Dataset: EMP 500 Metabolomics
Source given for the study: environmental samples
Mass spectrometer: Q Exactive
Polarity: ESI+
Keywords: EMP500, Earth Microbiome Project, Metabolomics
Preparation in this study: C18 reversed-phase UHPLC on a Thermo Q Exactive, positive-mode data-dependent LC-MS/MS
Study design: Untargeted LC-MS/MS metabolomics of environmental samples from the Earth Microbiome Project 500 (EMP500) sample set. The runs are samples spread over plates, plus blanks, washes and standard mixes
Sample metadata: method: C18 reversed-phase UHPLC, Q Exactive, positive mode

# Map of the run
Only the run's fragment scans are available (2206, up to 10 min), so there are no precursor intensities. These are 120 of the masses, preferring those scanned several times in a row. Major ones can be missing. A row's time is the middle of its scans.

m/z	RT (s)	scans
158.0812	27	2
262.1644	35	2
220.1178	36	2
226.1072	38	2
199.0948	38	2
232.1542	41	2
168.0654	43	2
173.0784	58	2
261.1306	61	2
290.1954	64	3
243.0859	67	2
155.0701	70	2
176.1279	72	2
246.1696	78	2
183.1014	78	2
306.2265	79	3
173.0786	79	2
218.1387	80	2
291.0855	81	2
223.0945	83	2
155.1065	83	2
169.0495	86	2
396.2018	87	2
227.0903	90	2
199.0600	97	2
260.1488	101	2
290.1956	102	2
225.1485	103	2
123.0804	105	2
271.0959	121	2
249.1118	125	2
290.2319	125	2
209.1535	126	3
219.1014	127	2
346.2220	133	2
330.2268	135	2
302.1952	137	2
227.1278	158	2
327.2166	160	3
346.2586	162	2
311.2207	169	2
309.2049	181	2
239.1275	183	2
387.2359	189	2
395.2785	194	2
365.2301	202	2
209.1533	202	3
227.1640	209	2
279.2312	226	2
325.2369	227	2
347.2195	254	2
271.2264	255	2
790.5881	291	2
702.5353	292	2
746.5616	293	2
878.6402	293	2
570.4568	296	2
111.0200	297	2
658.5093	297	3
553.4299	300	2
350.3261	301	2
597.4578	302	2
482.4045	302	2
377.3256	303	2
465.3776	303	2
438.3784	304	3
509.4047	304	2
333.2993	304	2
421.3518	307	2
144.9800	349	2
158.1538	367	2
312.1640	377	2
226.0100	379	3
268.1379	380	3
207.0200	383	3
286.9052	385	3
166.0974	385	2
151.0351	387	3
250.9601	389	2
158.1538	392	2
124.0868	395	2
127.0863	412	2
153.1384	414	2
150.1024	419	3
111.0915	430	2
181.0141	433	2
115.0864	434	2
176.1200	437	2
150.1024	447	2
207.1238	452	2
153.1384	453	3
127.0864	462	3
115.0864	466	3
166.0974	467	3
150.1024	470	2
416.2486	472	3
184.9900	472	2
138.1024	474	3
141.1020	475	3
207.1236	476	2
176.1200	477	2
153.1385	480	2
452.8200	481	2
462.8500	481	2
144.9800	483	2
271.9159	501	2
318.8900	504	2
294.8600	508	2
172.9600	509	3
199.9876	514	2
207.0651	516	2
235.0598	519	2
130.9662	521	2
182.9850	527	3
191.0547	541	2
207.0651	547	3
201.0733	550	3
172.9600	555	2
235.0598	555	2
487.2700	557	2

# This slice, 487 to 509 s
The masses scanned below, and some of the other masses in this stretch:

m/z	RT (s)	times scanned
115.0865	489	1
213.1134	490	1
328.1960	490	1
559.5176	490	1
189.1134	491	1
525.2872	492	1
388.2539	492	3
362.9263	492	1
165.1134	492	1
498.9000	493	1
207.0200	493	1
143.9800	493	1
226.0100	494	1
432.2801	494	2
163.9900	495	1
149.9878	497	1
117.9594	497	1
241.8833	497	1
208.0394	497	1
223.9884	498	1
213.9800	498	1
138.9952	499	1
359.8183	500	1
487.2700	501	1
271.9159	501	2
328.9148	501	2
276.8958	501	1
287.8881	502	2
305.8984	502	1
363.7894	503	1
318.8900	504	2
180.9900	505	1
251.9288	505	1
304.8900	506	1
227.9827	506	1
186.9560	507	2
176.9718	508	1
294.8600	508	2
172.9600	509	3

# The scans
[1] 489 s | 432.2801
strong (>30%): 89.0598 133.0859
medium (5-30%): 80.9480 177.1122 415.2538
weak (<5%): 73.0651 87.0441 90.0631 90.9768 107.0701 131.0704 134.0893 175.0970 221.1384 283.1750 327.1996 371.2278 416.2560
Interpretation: Likely Nonaethylene glycol, OCCOCCOCCOCCOCCOCCOCCOCCOCCO (C18H38O10, [M+NH4]+). (p = 0.88). Class: Organooxygen compounds.
Annotated peaks: 415.2538 C18H39O10+ (NH3 lost); 177.1122 C8H17O4+ from *CCOCCOCCOCCO; 133.0859 C6H13O3+ from *CCOCCOCCO; 89.0598 C4H9O2+ from *CCOCCO; 87.0441 C4H7O2+
Possible structures for C18H38O10 [M+NH4]+ (probability): 0.88 Nonaethylene glycol, OCCOCCOCCOCCOCCOCCOCCOCCOCCO; 0.12 other

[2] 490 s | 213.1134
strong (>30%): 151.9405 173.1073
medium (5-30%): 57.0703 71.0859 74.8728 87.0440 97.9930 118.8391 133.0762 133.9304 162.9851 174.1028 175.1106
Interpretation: Ion formula C12H13N4+; adduct and structure open. Another ion of the same compound would help confirm this. Much of the strong signal is not assigned to this ion.

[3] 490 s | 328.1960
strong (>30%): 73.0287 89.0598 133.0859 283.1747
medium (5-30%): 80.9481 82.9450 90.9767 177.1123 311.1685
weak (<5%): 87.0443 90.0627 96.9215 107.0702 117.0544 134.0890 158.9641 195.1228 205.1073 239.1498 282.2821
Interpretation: Likely O=COCCOCCOCCOCCOCCOCCO (C13H26O8, [M+NH4]+). (p = 0.75). Class: Carboxylic acids and derivatives.
Annotated peaks: 283.1747 C12H27O7+ (CH3NO lost); 177.1123 C8H17O4+ from *CCOCCOCCOCCO; 133.0859 C6H13O3+ from *CCOCCOCCO; 89.0598 C4H9O2+ from *CCOCCO; 73.0287 C3H5O2+
Possible structures for C13H26O8 [M+NH4]+ (probability): 0.75 O=COCCOCCOCCOCCOCCOCCO; 0.25 other

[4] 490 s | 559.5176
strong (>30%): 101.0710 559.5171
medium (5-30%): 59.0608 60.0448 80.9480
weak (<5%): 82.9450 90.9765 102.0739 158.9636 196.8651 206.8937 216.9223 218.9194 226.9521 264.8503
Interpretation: Tentatively N-[2-(hexadecanoylamino)ethyl]hexadecanamide, CCCCCCCCCCCCCCCC(=O)NCCNC(=O)CCCCCCCCCCCCCCC or a related isomer (C34H68N2O2, [M+Na]+). (p = 0.62). Class: Fatty Acyls. Another ion of the same compound would help confirm this.
Annotated peaks: 559.5171 C34H68N2NaO2+ (precursor); 101.0710 C4H9N2O+; 60.0448 C2H6NO+; 59.0608 C2H7N2+

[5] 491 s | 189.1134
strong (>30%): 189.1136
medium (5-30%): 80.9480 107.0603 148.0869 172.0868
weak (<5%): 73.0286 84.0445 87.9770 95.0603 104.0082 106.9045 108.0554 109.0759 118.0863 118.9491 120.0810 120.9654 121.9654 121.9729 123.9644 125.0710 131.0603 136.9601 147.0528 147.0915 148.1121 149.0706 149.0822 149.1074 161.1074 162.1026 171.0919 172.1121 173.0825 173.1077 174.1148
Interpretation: Ion formula probably C10H13N4+.

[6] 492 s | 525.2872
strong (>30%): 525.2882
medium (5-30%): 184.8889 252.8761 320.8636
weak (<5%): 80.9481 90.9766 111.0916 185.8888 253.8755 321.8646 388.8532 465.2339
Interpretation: Ion formula probably C22H46NaO12+. Another ion of the same compound would help confirm this.

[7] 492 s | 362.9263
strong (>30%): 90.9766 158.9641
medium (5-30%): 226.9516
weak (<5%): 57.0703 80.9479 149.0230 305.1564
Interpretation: Likely salt cluster ion. (p = 0.94)

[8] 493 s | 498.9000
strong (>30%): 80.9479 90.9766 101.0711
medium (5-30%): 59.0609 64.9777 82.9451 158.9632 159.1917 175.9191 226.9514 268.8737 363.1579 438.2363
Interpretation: Likely salt cluster ion. (p = 0.80)

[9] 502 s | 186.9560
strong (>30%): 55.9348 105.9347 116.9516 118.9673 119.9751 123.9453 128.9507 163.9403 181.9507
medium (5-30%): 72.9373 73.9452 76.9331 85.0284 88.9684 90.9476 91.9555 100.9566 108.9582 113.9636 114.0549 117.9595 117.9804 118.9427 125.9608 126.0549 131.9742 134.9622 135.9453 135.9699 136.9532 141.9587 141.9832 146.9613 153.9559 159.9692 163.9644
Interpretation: Likely inorganic or metal-containing ion. (p = 0.80)

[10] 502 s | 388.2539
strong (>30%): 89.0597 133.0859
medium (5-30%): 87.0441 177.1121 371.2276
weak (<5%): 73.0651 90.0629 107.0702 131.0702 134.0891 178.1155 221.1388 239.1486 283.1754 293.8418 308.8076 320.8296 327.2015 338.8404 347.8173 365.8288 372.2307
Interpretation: Likely Octaethylene glycol, OCCOCCOCCOCCOCCOCCOCCOCCO (C16H34O9, [M+NH4]+). (p = 0.90). Class: Organooxygen compounds.
Annotated peaks: 371.2276 C16H35O9+ (NH3 lost); 177.1121 C8H17O4+ from *CCOCCOCCOCCO; 133.0859 C6H13O3+ from *CCOCCOCCO; 89.0597 C4H9O2+ from *CCOCCO; 87.0441 C4H7O2+
Possible structures for C16H34O9 [M+NH4]+ (probability): 0.90 Octaethylene glycol, OCCOCCOCCOCCOCCOCCOCCOCCO; 0.10 other

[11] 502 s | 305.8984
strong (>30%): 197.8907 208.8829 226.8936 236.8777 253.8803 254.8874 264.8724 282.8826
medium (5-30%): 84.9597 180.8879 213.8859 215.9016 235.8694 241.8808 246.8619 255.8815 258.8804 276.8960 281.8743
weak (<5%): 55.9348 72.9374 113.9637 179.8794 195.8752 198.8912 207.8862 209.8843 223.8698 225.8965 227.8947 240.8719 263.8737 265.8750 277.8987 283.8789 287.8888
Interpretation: Likely inorganic or metal-containing ion. (p = 0.80)

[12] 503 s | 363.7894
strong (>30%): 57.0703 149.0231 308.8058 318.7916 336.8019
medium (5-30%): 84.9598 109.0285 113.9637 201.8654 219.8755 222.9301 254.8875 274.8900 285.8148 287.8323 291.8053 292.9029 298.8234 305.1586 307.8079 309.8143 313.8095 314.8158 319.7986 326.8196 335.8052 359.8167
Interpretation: Likely inorganic or metal-containing ion. (p = 0.80)

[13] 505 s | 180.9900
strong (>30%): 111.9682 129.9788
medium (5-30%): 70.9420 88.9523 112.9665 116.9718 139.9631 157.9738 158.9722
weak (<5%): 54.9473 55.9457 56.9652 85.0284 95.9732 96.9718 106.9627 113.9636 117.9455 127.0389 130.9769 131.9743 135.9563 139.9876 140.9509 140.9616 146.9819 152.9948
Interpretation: Likely inorganic or metal-containing ion. (p = 0.80)

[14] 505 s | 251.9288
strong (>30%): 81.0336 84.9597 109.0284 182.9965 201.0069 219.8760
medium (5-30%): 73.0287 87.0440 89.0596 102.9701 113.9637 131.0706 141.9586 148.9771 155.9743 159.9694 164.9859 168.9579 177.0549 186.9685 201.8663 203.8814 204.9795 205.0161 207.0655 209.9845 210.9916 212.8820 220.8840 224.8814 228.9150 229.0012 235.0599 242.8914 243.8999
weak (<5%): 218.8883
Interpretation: Likely inorganic or metal-containing ion. A better scan would help confirm this. (p = 0.78)

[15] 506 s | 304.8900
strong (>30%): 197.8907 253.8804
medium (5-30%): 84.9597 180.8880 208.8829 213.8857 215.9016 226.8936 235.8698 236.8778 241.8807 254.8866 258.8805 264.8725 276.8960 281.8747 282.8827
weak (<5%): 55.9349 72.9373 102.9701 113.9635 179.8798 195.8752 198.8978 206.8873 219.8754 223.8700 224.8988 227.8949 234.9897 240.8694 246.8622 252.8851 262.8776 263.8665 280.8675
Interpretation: Likely inorganic or metal-containing ion. (p = 0.80)

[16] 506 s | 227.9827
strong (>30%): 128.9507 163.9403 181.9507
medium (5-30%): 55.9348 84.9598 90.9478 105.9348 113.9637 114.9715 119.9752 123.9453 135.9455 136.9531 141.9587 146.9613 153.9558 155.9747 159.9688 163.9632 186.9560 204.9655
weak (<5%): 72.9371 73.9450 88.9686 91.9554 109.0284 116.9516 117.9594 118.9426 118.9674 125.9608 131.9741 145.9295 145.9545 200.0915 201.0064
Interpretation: Likely inorganic or metal-containing ion. (p = 0.80)

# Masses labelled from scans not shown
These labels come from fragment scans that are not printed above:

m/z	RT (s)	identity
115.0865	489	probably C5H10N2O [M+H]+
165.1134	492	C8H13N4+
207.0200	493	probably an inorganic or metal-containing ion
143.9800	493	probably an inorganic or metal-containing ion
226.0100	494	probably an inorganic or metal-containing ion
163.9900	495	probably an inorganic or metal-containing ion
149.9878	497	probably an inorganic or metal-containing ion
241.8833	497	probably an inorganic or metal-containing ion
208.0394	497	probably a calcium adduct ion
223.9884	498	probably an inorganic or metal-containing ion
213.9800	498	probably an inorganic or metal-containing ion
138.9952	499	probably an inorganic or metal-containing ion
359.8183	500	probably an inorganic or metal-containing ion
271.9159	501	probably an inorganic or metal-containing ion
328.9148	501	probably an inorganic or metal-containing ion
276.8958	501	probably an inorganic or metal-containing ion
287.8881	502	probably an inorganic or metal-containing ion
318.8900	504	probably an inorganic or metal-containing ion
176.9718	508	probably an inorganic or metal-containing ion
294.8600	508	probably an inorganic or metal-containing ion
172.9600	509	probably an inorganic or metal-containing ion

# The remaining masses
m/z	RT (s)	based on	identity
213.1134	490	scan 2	probably C12H13N4+ (the spectrum may be mixed)
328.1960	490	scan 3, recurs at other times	likely O=COCCOCCOCCOCCOCCOCCO, C13H26O8 [M+NH4]+, usually a lab contaminant (perhaps background, or a peak's tail)
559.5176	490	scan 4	tentatively N-[2-(hexadecanoylamino)ethyl]hexadecanamide or an isomer, C34H68N2O2 [M+Na]+, usually a lab contaminant
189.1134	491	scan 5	tentatively C10H13N4+
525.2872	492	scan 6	tentatively C22H46NaO12+
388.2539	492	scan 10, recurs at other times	likely Octaethylene glycol, C16H34O9 [M+NH4]+, usually a lab contaminant (perhaps background, or a peak's tail)
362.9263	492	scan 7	probably a salt cluster ion
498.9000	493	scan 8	probably a salt cluster ion
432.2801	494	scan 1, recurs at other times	likely Nonaethylene glycol, C18H38O10 [M+NH4]+, usually a lab contaminant (perhaps background, or a peak's tail)
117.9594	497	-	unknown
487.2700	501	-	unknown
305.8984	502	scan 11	probably an inorganic or metal-containing ion
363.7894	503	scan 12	probably an inorganic or metal-containing ion
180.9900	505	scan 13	probably an inorganic or metal-containing ion
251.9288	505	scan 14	probably an inorganic or metal-containing ion
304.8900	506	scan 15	probably an inorganic or metal-containing ion
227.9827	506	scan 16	probably an inorganic or metal-containing ion
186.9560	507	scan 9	probably an inorganic or metal-containing ion